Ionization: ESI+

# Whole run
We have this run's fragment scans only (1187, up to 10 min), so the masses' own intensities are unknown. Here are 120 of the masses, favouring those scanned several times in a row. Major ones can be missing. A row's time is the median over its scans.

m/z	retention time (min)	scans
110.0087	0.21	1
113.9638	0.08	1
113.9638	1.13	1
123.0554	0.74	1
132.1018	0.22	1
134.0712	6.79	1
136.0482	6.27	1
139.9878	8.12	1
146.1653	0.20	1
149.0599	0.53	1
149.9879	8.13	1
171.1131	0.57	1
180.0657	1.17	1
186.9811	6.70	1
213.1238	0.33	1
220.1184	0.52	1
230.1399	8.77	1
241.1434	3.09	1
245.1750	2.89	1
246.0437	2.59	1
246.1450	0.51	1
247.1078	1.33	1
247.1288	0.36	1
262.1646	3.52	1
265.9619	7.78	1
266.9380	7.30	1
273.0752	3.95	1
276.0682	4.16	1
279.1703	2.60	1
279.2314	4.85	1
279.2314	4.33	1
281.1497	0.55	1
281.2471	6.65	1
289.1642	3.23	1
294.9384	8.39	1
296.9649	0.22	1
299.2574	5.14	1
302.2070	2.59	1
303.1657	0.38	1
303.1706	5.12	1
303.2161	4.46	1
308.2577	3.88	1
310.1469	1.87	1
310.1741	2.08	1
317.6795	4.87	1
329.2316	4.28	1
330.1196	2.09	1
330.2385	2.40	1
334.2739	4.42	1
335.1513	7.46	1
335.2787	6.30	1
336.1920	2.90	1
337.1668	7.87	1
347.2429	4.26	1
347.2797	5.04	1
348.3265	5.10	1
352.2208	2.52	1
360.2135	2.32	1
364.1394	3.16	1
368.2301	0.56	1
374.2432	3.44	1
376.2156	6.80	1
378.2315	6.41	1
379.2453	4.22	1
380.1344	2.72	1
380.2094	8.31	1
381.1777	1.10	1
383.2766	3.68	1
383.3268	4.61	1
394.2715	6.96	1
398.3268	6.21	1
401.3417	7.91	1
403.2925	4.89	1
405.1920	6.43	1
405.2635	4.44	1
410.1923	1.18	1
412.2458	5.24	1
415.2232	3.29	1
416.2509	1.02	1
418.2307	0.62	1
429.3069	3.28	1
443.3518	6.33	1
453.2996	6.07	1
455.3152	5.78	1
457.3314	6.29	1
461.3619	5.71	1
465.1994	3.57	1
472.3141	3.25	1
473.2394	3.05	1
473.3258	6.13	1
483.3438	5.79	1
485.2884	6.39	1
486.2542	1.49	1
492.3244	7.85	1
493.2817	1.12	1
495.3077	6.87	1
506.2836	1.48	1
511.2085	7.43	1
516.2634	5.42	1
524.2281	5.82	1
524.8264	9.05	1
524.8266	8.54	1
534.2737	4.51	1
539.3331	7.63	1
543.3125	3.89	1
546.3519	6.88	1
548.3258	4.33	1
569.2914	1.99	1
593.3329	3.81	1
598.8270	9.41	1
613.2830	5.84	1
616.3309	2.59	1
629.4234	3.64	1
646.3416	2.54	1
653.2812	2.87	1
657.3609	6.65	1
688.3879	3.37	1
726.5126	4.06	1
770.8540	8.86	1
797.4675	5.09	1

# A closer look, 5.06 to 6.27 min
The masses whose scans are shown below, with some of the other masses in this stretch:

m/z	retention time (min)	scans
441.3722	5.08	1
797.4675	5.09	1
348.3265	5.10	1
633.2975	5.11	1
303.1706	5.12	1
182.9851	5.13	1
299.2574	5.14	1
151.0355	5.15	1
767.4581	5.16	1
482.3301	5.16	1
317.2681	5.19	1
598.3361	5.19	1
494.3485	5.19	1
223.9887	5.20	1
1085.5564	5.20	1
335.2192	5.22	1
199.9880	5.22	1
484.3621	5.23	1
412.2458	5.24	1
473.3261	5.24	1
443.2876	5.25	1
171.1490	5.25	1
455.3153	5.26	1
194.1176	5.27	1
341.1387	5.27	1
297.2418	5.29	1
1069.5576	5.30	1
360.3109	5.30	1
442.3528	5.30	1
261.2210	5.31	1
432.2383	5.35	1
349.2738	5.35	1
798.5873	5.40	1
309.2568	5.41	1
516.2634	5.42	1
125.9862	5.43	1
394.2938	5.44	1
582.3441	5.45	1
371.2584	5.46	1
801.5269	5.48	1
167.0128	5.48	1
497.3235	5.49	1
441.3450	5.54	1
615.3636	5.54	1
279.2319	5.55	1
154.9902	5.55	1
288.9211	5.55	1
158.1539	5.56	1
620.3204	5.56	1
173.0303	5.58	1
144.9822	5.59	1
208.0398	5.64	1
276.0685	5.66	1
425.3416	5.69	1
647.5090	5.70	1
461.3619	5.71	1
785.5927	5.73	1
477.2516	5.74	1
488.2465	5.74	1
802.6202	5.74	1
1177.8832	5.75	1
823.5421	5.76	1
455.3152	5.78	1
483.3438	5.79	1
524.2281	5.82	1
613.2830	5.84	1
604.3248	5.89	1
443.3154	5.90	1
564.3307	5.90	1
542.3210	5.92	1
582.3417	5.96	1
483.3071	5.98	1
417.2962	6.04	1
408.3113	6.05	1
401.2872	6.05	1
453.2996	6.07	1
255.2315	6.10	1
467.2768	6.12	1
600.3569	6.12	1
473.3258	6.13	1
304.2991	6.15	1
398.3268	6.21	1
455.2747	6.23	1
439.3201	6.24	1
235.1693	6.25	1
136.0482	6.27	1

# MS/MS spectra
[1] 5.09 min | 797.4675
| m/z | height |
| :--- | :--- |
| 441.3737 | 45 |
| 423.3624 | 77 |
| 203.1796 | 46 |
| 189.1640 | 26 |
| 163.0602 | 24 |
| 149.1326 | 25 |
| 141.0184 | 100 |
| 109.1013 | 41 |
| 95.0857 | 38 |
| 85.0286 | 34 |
Tentatively Soyasaponin III, CC1(C)CC(O)C2(C)CCC3(C)C(=CCC4C5(C)CCC(OC6OC(C(=O)O)C(O)C(O)C6OC6OC(CO)C(O)C(O)C6O)C(C)(CO)C5CCC43C)C2C1 or a related isomer (C42H68O14, [M+H]+).
Possible structures for C42H68O14 [M+H]+ (probability):
- Soyasaponin III, CC1(C)CC(O)C2(C)CCC3(C)C(=CCC4C5(C)CCC(OC6OC(C(=O)O)C(O)C(O)C6OC6OC(CO)C(O)C(O)C6O)C(C)(CO)C5CCC43C)C2C1 29%
- not listed 71%
Assigned peaks:
- 441.3737 = C30H49O2+
- 423.3624 = C30H47O+
- 203.1796 = C15H23+
- 189.1640 = C14H21+
- 163.0602 = C6H11O5+
- 149.1326 = C11H17+
- 141.0184 = C6H5O4+
- 109.1013 = C8H13+
- 95.0857 = C7H11+
- 85.0286 = C4H5O2+

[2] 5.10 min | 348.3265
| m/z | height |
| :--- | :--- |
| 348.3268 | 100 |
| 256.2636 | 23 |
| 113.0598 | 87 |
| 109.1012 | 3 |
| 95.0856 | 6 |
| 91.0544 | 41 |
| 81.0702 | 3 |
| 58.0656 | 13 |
Ion C23H42NO+, likely [M]+ of C23H42NO; structure open.

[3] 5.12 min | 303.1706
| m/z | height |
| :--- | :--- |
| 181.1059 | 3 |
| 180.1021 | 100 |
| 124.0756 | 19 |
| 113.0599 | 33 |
Best ion formula, uncertain: C17H23N2O3+. This spectrum alone may not be enough to confirm it.
Possible structures for C17H22N2O3 [M+H]+ (probability):
- CCC1=C(C)C(=O)NC1=Cc1[nH]c(C)c(CCC(=O)O)c1C 11%
- not listed 89%
Assigned peaks:
- 180.1021 = C10H14NO2+ (C7H9NO lost)
- 124.0756 = C7H10NO+ (C10H13NO2 lost)
- 113.0599 = C6H9O2+ (C11H14N2O lost)

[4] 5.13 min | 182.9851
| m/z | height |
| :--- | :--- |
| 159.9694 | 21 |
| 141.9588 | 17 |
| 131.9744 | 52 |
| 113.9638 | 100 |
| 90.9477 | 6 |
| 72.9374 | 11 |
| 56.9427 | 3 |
Likely inorganic or metal-containing ion.

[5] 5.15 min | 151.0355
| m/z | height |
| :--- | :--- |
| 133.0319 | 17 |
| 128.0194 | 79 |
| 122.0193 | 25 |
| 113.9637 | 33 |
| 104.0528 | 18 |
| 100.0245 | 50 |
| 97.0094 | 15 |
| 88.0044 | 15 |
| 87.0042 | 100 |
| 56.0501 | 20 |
Probably not a sample metabolite as such: magnesium adduct ion, MgC5H7N2O2+.

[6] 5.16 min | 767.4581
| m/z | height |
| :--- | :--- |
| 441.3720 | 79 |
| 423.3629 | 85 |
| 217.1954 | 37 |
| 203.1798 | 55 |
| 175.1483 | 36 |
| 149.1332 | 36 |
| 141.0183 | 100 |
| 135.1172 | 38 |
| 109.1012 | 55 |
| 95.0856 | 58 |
[M+H]+ of C41H66O13; probably Soyasaponin IV, CC1(C)CC(O)C2(C)CCC3(C)C(=CCC4C5(C)CCC(OC6OC(C(=O)O)C(O)C(O)C6OC6OCC(O)C(O)C6O)C(C)(CO)C5CCC43C)C2C1 or a near isomer. Class: Prenol lipids.
Possible structures for C41H66O13 [M+H]+ (probability):
- Soyasaponin IV, CC1(C)CC(O)C2(C)CCC3(C)C(=CCC4C5(C)CCC(OC6OC(C(=O)O)C(O)C(O)C6OC6OCC(O)C(O)C6O)C(C)(CO)C5CCC43C)C2C1 18%
- not listed 82%
Assigned peaks:
- 441.3720 = C30H49O2+
- 423.3629 = C30H47O+
- 217.1954 = C16H25+
- 203.1798 = C15H23+
- 175.1483 = C13H19+
- 149.1332 = C11H17+
- 141.0183 = C6H5O4+
- 135.1172 = C10H15+
- 109.1012 = C8H13+
- 95.0856 = C7H11+

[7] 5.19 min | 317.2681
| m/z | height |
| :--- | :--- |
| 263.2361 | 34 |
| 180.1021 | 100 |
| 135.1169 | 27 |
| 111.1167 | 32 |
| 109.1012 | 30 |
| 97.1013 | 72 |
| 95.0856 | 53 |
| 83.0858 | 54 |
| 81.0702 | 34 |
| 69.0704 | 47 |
Ion C18H37O4+, likely [M+H]+ of C18H36O4; structure open. Class: Fatty Acyls.
Assigned peaks:
- 263.2361 = C18H31O+ (3 H2O lost)
- 135.1169 = C10H15+
- 111.1167 = C8H15+
- 109.1012 = C8H13+
- 97.1013 = C7H13+
- 95.0856 = C7H11+
- 83.0858 = C6H11+
- 81.0702 = C6H9+
- 69.0704 = C5H9+

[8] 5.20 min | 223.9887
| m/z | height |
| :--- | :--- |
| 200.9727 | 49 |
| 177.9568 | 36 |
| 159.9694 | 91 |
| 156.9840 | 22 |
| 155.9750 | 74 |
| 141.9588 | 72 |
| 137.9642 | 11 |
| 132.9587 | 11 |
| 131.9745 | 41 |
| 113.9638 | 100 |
Likely inorganic or metal-containing ion.

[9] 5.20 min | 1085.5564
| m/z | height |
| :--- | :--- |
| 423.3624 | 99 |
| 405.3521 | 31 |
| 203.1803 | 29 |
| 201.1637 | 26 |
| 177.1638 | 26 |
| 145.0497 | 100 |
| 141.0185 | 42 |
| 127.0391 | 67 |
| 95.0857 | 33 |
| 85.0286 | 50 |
Low-mass fragments fit 95.0857 C7H11+, 85.0286 C4H5O2+.

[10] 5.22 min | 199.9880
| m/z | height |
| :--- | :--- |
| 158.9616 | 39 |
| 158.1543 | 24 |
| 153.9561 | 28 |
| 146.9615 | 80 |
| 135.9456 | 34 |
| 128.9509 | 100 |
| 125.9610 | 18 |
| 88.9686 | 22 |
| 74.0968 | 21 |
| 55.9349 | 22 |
Likely inorganic or metal-containing ion.

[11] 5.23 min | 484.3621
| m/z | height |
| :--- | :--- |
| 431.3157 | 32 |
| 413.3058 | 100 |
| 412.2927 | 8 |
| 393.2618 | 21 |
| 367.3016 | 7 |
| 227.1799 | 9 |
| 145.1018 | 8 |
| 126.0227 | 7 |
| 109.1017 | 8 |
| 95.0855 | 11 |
Ion C27H50NO6+, likely [M+NH4]+ of C27H46O6; structure open. Class: Steroids and steroid derivatives.
Possible structures for C27H46O6 [M+NH4]+ (probability):
- CC(CCC(O)C(C)C(=O)O)C1CCC2C3C(O)CC4CC(O)CCC4(C)C3CC(O)C12C 13%
- CC(CC(O)CC(C)C1CCC2C3C(O)CC4CC(O)CCC4(C)C3CC(O)C12C)C(=O)O 11%
- CC(CCCC(C)C1CCC2C3C(O)C(O)C4CC(O)CCC4(C)C3CC(O)C12C)C(=O)O 9%
- COCCOC(=O)CCC(C)C1CCC2C3C(O)CC4CC(O)CCC4(C)C3CC(O)C12C 7%
- CC(CCCC(CO)C(=O)O)C1CCC2C3C(O)CC4CC(O)CCC4(C)C3CC(O)C12C 5%
- not listed 55%
Assigned peaks:
- 431.3157 = C27H43O4+ (2 H2O + NH3 lost)
- 413.3058 = C27H41O3+
- 367.3016 = C26H39O+
- 227.1799 = C17H23+
- 145.1018 = C11H13+
- 109.1017 = C8H13+
- 95.0855 = C7H11+

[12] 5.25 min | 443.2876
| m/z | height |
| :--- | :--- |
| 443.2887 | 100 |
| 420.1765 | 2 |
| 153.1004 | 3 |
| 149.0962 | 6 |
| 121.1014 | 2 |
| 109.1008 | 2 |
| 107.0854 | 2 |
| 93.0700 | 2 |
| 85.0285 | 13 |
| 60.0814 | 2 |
Best ion formula, uncertain: C24H40N2NaO4+. This ion alone may not settle the call.
Assigned peaks:
- 443.2887 = precursor
- 153.1004 = C6H14N2NaO+
- 149.0962 = C10H13O+
- 121.1014 = C9H13+
- 109.1008 = C8H13+
- 107.0854 = C8H11+
- 93.0700 = C7H9+
- 85.0285 = C4H5O2+
- 60.0814 = C3H10N+

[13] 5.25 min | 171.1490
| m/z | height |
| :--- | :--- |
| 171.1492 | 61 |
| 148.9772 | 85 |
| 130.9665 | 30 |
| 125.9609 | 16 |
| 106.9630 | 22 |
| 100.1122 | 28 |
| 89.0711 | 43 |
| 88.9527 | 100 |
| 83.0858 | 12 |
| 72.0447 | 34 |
Ion C9H19N2O+, likely [M+H]+ of C9H18N2O; structure open. Some main peaks are unassigned, so the spectrum may be mixed.

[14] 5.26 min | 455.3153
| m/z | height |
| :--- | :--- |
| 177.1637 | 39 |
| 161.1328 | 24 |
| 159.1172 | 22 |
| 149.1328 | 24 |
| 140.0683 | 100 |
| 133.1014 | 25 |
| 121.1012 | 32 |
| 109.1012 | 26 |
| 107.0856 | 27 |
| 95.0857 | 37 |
The ion is C29H43O4+.
Assigned peaks:
- 177.1637 = C13H21+
- 161.1328 = C12H17+
- 159.1172 = C12H15+
- 149.1328 = C11H17+
- 133.1014 = C10H13+
- 121.1012 = C9H13+
- 109.1012 = C8H13+
- 107.0856 = C8H11+
- 95.0857 = C7H11+

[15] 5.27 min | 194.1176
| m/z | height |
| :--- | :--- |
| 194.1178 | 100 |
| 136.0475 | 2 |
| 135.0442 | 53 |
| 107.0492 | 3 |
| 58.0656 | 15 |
[M]+ of C11H16NO2; best candidate, uncertain: (4-carboxyphenyl)methyl-trimethylazanium, C[N+](C)(C)Cc1ccc(C(=O)O)cc1.
Possible structures for C11H16NO2 [M]+ (probability):
- (4-carboxyphenyl)methyl-trimethylazanium, C[N+](C)(C)Cc1ccc(C(=O)O)cc1 58%
- (3-carboxyphenyl)methyl-trimethylazanium, C[N+](C)(C)Cc1cccc(C(=O)O)c1 6%
- not listed 36%
Assigned peaks:
- 194.1178 = precursor
- 135.0442 = C8H7O2+ (C3H9N lost)
- 107.0492 = C7H7O+ (C4H9NO lost)
- 58.0656 = C3H8N+ (C8H8O2 lost)

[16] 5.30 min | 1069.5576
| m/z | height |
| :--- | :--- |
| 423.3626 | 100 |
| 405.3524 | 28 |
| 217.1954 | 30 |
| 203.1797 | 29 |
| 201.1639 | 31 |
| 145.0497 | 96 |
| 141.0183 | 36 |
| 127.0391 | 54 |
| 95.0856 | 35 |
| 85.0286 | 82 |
[M+H]+ of C54H84O21; probably Soyasaponin bg, CC1=C(O)C(=O)CC(OC2CC(C)(C)CC3C4=CCC5C6(C)CCC(OC7OC(C(=O)O)C(O)C(O)C7OC7OC(CO)C(O)C(O)C7OC7OC(C)C(O)C(O)C7O)C(C)(CO)C6CCC5(C)C4(C)CCC23C)O1 or a near isomer.
Possible structures (probability):
- Soyasaponin bg, CC1=C(O)C(=O)CC(OC2CC(C)(C)CC3C4=CCC5C6(C)CCC(OC7OC(C(=O)O)C(O)C(O)C7OC7OC(CO)C(O)C(O)C7OC7OC(C)C(O)C(O)C7O)C(C)(CO)C6CCC5(C)C4(C)CCC23C)O1 as [M+H]+ 21%
- Primulic acid, CC1OC(OC2C(OC3CCC4(C)C(CCC5(C)C4CC=C4C6CC(C)(C)CCC6(CO)C(O)CC45C)C3(C)C)OC(C(=O)O)C(OC3OC(COC4OC(CO)C(O)C(O)C4O)C(O)C(O)C3O)C2O)C(O)C(O)C1O as [M+H-2H2O]+ 3%
- not listed 76%
Assigned peaks:
- 423.3626 = C30H47O+
- 405.3524 = C30H45+
- 217.1954 = C16H25+
- 203.1797 = C15H23+
- 201.1639 = C15H21+
- 145.0497 = C6H9O4+
- 141.0183 = C6H5O4+
- 127.0391 = C6H7O3+
- 95.0856 = C7H11+
- 85.0286 = C4H5O2+

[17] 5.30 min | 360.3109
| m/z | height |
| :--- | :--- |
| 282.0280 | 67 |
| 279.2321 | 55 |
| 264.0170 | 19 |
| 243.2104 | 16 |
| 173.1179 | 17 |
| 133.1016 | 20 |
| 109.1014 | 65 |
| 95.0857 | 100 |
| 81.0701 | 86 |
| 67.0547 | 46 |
Best ion formula, uncertain: C20H42NO4+.
Assigned peaks:
- 279.2321 = C18H31O2+
- 243.2104 = C18H27+
- 173.1179 = C9H17O3+ (C11H25NO lost)
- 133.1016 = C10H13+
- 109.1014 = C8H13+
- 95.0857 = C7H11+
- 81.0701 = C6H9+
- 67.0547 = C5H7+

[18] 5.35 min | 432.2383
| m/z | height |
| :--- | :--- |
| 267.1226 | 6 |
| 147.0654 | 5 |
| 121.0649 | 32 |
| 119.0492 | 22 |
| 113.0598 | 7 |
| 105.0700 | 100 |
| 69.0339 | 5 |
Best ion formula, uncertain: C24H34NO6+.
Assigned peaks:
- 267.1226 = C14H19O5+ (C10H15NO lost)
- 147.0654 = C6H11O4+
- 121.0649 = C8H9O+
- 119.0492 = C8H7O+
- 113.0598 = C6H9O2+
- 105.0700 = C8H9+
- 69.0339 = C4H5O+

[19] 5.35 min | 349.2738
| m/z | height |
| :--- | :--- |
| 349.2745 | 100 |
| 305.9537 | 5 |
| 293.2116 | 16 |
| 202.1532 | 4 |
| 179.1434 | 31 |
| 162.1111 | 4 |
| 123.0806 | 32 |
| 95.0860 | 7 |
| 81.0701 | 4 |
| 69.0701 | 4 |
Ion C22H37O3+, likely [M+H]+ of C22H36O3; structure open.
Possible structures for C22H36O3 [M+H]+ (probability):
- 12,15-Epoxy-13,14-dimethyleicosa-10,12,14-trienoic acid, CCCCCc1oc(C=CCCCCCCCCC(=O)O)c(C)c1C 20%
- not listed 80%
Assigned peaks:
- 349.2745 = precursor
- 293.2116 = C18H29O3+ (C4H8 lost)
- 179.1434 = C12H19O+ (C10H18O2 lost)
- 123.0806 = C8H11O+
- 95.0860 = C7H11+
- 81.0701 = C6H9+
- 69.0701 = C5H9+

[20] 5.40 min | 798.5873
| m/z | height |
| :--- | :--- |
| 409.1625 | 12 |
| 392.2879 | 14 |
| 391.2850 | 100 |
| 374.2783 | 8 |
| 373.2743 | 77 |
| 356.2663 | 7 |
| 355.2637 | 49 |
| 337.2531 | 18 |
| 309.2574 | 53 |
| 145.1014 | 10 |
[2M+NH4]+ of C24H38O4; probably 12-Ketolithocholic acid, CC(CCC(=O)O)C1CCC2C3CCC4CC(O)CCC4(C)C3CC(=O)C12C or a near isomer. Class: Steroids and steroid derivatives. This ion alone may not settle the call.
Assigned peaks:
- 391.2850 = C24H39O4+
- 373.2743 = C24H37O3+
- 355.2637 = C24H35O2+
- 337.2531 = C24H33O+
- 309.2574 = C23H33+
- 145.1014 = C11H13+

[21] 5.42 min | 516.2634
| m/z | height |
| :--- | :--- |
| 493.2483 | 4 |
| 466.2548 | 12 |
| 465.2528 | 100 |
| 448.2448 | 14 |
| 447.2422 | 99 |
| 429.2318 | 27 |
Ranked ion formulas (unconfirmed): C25H42NO8S+ 0.50. If C25H42NO8S+: fragment formulas: 447.2422 C22H39O7S+, 429.2318 C22H37O6S+.

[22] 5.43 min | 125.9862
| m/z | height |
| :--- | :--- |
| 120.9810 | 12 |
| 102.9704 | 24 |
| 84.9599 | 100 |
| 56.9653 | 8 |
Probably not a sample metabolite as such: calcium adduct ion, CaC3H4NO2+.

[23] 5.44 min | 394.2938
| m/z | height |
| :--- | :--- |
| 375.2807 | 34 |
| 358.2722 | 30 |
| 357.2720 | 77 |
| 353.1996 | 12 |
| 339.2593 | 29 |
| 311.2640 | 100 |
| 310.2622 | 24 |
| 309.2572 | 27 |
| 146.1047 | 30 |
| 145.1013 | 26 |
Best ion formula, uncertain: C23H40NO4+. This scan alone may not settle the call. Some main peaks are unassigned, so the spectrum may be mixed.

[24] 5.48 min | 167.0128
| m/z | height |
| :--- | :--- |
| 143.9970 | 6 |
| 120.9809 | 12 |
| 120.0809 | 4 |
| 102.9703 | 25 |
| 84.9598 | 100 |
Likely inorganic or metal-containing ion.

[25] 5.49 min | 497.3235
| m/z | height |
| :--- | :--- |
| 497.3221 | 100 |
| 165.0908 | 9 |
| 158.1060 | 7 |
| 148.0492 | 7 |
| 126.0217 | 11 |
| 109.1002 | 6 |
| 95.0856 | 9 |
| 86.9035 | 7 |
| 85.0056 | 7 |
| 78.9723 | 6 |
Best ion formula, uncertain: C29H46NaO5+. This ion alone may not settle the call.
Assigned peaks:
- 497.3221 = precursor
- 165.0908 = C10H13O2+
- 95.0856 = C7H11+

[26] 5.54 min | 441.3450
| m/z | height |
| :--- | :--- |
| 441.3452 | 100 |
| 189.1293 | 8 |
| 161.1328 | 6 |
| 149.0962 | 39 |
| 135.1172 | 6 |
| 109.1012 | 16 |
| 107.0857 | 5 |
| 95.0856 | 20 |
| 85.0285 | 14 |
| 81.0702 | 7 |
The ion is C26H46N2NaO2+. This ion alone may not settle the call.
Assigned peaks:
- 441.3452 = precursor
- 161.1328 = C12H17+
- 149.0962 = C10H13O+
- 135.1172 = C10H15+
- 109.1012 = C8H13+
- 107.0857 = C8H11+
- 95.0856 = C7H11+
- 85.0285 = C4H5O2+
- 81.0702 = C6H9+

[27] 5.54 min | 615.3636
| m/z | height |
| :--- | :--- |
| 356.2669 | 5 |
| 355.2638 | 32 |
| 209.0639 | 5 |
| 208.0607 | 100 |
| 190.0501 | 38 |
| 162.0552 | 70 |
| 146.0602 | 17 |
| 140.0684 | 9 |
Best ion formula, uncertain: C34H51N2O8+.
Assigned peaks:
- 355.2638 = C24H35O2+
- 208.0607 = C10H10NO4+
- 190.0501 = C10H8NO3+
- 162.0552 = C9H8NO2+
- 146.0602 = C9H8NO+

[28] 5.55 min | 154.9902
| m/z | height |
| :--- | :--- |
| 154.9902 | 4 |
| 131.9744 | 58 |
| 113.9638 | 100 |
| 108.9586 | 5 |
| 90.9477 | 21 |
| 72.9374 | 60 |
Likely inorganic or metal-containing ion.

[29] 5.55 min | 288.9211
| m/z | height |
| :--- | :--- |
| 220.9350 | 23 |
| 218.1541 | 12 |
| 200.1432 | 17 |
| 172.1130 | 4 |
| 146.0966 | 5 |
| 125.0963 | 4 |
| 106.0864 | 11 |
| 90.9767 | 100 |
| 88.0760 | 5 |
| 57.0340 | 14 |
Low-mass fragments fit 57.0340 C3H5O+.

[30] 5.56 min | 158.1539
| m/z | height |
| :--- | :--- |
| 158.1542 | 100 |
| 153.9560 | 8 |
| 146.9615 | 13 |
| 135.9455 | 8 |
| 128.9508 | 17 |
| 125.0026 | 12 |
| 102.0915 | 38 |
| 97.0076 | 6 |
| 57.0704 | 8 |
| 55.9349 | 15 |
Ion C9H20NO+, likely [M+H]+ of C9H19NO; structure open.

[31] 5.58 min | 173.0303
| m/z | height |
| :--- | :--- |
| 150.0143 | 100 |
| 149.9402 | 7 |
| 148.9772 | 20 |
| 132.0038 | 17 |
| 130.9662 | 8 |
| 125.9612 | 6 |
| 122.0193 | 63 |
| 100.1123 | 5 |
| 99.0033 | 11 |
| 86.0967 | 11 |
No annotation.

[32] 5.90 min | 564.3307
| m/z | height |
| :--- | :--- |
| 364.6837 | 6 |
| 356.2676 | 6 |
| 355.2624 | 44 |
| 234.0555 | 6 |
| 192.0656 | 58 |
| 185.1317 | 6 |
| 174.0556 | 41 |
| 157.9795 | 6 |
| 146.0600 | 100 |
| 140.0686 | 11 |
Ion C34H46NO6+, likely [M+H]+ of C34H45NO6; structure open. Class: Steroids and steroid derivatives.
Possible structures for C34H45NO6 [M+H]+ (probability):
- CC(CCC(=O)O)C1CCC2C3C(=O)CC4CC(OC(=O)CC5C(=O)Nc6ccccc65)CCC4(C)C3CCC12C (in silico) 14%
- CC(CCC(=O)O)C1CCC2C3CCC4CC(OC(=O)CC5C(=O)Nc6ccccc65)CCC4(C)C3CC(=O)C12C (in silico) 5%
- not listed 81%
Assigned peaks:
- 355.2624 = C24H35O2+
- 234.0555 = C15H8NO2+
- 192.0656 = C10H10NO3+
- 185.1317 = C14H17+
- 174.0556 = C10H8NO2+
- 146.0600 = C9H8NO+

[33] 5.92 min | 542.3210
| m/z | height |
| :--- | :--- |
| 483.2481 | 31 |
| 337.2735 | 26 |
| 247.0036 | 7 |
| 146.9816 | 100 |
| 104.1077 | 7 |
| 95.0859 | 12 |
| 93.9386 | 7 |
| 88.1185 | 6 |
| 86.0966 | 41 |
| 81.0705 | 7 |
Ion C26H50NNaO7P+, likely [M+Na]+ of C26H50NO7P; structure open. Class: Glycerophospholipids.
Assigned peaks:
- 483.2481 = C23H41NaO7P+ (C3H9N lost)
- 146.9816 = C2H5NaO4P+
- 104.1077 = C5H14NO+
- 95.0859 = C7H11+
- 86.0966 = C5H12N+
- 81.0705 = C6H9+

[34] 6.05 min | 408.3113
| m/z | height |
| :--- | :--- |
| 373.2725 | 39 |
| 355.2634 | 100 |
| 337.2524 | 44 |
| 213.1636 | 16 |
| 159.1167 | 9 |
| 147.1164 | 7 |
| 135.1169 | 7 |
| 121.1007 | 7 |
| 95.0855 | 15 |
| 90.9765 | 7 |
Tentatively 7alpha-hydroxy-3-oxo-5beta-cholan-24-oate, CC(CCC(=O)O)C1CCC2C3C(O)CC4CC(=O)CCC4(C)C3CCC12C or a related isomer (C24H38O4, [M+NH4]+). Class: Steroids and steroid derivatives.
Assigned peaks:
- 373.2725 = C24H37O3+ (H2O + NH3 lost)
- 355.2634 = C24H35O2+ (2 H2O + NH3 lost)
- 337.2524 = C24H33O+
- 213.1636 = C16H21+
- 159.1167 = C12H15+
- 147.1164 = C11H15+
- 135.1169 = C10H15+
- 121.1007 = C9H13+
- 95.0855 = C7H11+

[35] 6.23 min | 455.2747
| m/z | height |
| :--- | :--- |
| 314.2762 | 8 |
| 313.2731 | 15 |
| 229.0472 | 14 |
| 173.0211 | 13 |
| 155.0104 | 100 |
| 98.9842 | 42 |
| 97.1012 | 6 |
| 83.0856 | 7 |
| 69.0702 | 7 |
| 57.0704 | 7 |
Ion C21H44O8P+, likely [M+H]+ of C21H43O8P; structure open. Class: Glycerophospholipids.
Assigned peaks:
- 313.2731 = C19H37O3+ (C2H7O5P lost)
- 229.0472 = C6H14O7P+
- 173.0211 = C3H10O6P+
- 155.0104 = C3H8O5P+
- 98.9842 = H4O4P+
- 97.1012 = C7H13+
- 83.0856 = C6H11+
- 69.0702 = C5H9+
- 57.0704 = C4H9+

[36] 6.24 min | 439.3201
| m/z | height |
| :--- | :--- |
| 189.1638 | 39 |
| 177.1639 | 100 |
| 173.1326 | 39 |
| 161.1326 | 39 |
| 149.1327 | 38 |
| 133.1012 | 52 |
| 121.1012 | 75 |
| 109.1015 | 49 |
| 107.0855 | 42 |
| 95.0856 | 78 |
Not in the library, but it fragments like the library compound (CC(=CCCC(C)C1CCC2(C)C3=CCC4C(C)(C)C(=O)CCC4(C)C3CCC12C)C(=O)O) offset by -16.0313 = -CH4. Likely C29H42O3, observed as [M+H]+. The link is tentative.
Assigned peaks:
- 189.1638 = C14H21+
- 173.1326 = C13H17+
- 161.1326 = C12H17+
- 149.1327 = C11H17+
- 133.1012 = C10H13+
- 121.1012 = C9H13+
- 109.1015 = C8H13+
- 107.0855 = C8H11+
- 95.0856 = C7H11+

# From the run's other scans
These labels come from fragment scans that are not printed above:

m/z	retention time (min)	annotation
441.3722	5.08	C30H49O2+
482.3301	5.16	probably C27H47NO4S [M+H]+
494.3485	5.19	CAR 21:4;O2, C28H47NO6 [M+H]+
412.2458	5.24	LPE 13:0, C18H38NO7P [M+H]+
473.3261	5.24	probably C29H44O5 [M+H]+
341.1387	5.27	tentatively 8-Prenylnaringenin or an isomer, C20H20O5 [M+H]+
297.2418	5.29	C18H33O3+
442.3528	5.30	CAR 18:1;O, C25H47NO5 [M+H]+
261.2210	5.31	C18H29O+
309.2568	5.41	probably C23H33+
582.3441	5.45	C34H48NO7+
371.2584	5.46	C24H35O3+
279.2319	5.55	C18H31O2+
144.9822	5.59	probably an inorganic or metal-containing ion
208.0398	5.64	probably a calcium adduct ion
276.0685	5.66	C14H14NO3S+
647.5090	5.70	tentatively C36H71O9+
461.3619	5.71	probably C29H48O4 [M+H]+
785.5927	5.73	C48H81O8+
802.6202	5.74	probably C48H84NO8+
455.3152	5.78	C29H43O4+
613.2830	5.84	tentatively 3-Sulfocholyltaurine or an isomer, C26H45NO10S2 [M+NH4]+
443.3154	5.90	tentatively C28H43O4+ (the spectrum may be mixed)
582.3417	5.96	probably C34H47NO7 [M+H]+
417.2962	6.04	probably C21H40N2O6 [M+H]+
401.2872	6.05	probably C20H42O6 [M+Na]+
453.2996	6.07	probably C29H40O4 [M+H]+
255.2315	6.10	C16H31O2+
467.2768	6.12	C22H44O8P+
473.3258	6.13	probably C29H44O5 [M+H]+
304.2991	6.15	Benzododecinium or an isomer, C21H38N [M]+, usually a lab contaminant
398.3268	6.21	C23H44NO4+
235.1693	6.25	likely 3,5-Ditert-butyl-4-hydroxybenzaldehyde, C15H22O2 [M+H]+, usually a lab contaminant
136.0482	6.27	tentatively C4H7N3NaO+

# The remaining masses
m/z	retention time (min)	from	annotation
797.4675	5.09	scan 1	tentatively Soyasaponin III or an isomer, C42H68O14 [M+H]+
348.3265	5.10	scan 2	probably C23H42NO [M]+
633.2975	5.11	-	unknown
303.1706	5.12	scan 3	tentatively C17H23N2O3+
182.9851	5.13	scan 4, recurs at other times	probably an inorganic or metal-containing ion (perhaps background, or a peak's tail)
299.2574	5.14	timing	probably [M+H-H2O]+ of the molecule that gives 317.2681 (C18H36O4)
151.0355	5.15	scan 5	probably a magnesium adduct ion
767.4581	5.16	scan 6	likely Soyasaponin IV or an isomer, C41H66O13 [M+H]+
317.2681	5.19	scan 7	probably C18H36O4 [M+H]+
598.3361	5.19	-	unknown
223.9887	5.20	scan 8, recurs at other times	probably an inorganic or metal-containing ion (perhaps background, or a peak's tail)
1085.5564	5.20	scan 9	unknown
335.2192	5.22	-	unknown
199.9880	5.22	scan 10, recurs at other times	probably an inorganic or metal-containing ion (perhaps background, or a peak's tail)
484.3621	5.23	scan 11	probably C27H46O6 [M+NH4]+
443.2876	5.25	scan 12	tentatively C24H40N2NaO4+
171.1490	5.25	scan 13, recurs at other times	probably C9H18N2O [M+H]+ (the spectrum may be mixed) (perhaps background, or a peak's tail)
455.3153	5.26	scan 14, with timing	probably [M+H-H2O]+ of the molecule that gives 473.3261 (C29H44O5)
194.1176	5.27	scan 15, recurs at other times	tentatively (4-carboxyphenyl)methyl-trimethylazanium, C11H16NO2 [M]+, usually a lab contaminant (perhaps background, or a peak's tail)
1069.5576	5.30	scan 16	likely Soyasaponin bg or an isomer, C54H84O21 [M+H]+
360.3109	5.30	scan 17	tentatively C20H42NO4+
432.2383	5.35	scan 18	tentatively C24H34NO6+
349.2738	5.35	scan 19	probably C22H36O3 [M+H]+
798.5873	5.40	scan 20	likely 12-Ketolithocholic acid or an isomer, C24H38O4 [2M+NH4]+
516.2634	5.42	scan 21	unknown
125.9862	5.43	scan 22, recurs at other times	probably a calcium adduct ion (perhaps background, or a peak's tail)
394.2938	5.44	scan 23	tentatively C23H40NO4+ (the spectrum may be mixed)
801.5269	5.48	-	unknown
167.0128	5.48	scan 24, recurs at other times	probably an inorganic or metal-containing ion (perhaps background, or a peak's tail)
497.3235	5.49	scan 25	tentatively C29H46NaO5+
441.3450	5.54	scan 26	probably C26H46N2NaO2+
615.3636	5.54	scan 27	tentatively C34H51N2O8+
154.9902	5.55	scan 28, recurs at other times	probably an inorganic or metal-containing ion (perhaps background, or a peak's tail)
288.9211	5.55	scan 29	unknown
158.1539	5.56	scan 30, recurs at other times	probably C9H19NO [M+H]+ (perhaps background, or a peak's tail)
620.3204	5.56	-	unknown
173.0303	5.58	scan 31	unknown
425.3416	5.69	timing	probably [M+H-2H2O]+ of the molecule that gives 461.3619 (C29H48O4)
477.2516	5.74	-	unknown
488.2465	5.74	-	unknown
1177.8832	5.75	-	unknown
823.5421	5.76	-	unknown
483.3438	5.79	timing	probably [M+Na]+ of the molecule that gives 461.3619 (C29H48O4)
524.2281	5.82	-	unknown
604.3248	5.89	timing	probably [M+Na]+ of the molecule that gives 582.3417 (C34H47NO7)
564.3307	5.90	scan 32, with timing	probably [M+H-H2O]+ of the molecule that gives 582.3417 (C34H47NO7)
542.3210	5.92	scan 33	probably C26H50NO7P [M+Na]+
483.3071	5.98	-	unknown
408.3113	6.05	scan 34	tentatively 7alpha-hydroxy-3-oxo-5beta-cholan-24-oate or an isomer, C24H38O4 [M+NH4]+
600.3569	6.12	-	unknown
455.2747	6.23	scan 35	probably C21H43O8P [M+H]+
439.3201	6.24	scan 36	probably C29H42O3 [M+H]+

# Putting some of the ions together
- At 5.19 min, 2 masses probably come from one molecule, C18H36O4: 317.2681 [M+H]+ and 299.2574 [M+H-H2O]+.
- At 5.24 min, 2 masses probably come from one molecule, C29H44O5: 473.3261 [M+H]+ and 455.3153 [M+H-H2O]+.
- At 5.71 min, 3 masses probably come from one molecule, C29H48O4: 461.3619 [M+H]+, 483.3438 [M+Na]+ and 425.3416 [M+H-2H2O]+.
- At 5.96 min, 3 masses probably come from one molecule, C34H47NO7: 582.3417 [M+H]+, 604.3248 [M+Na]+ and 564.3307 [M+H-H2O]+.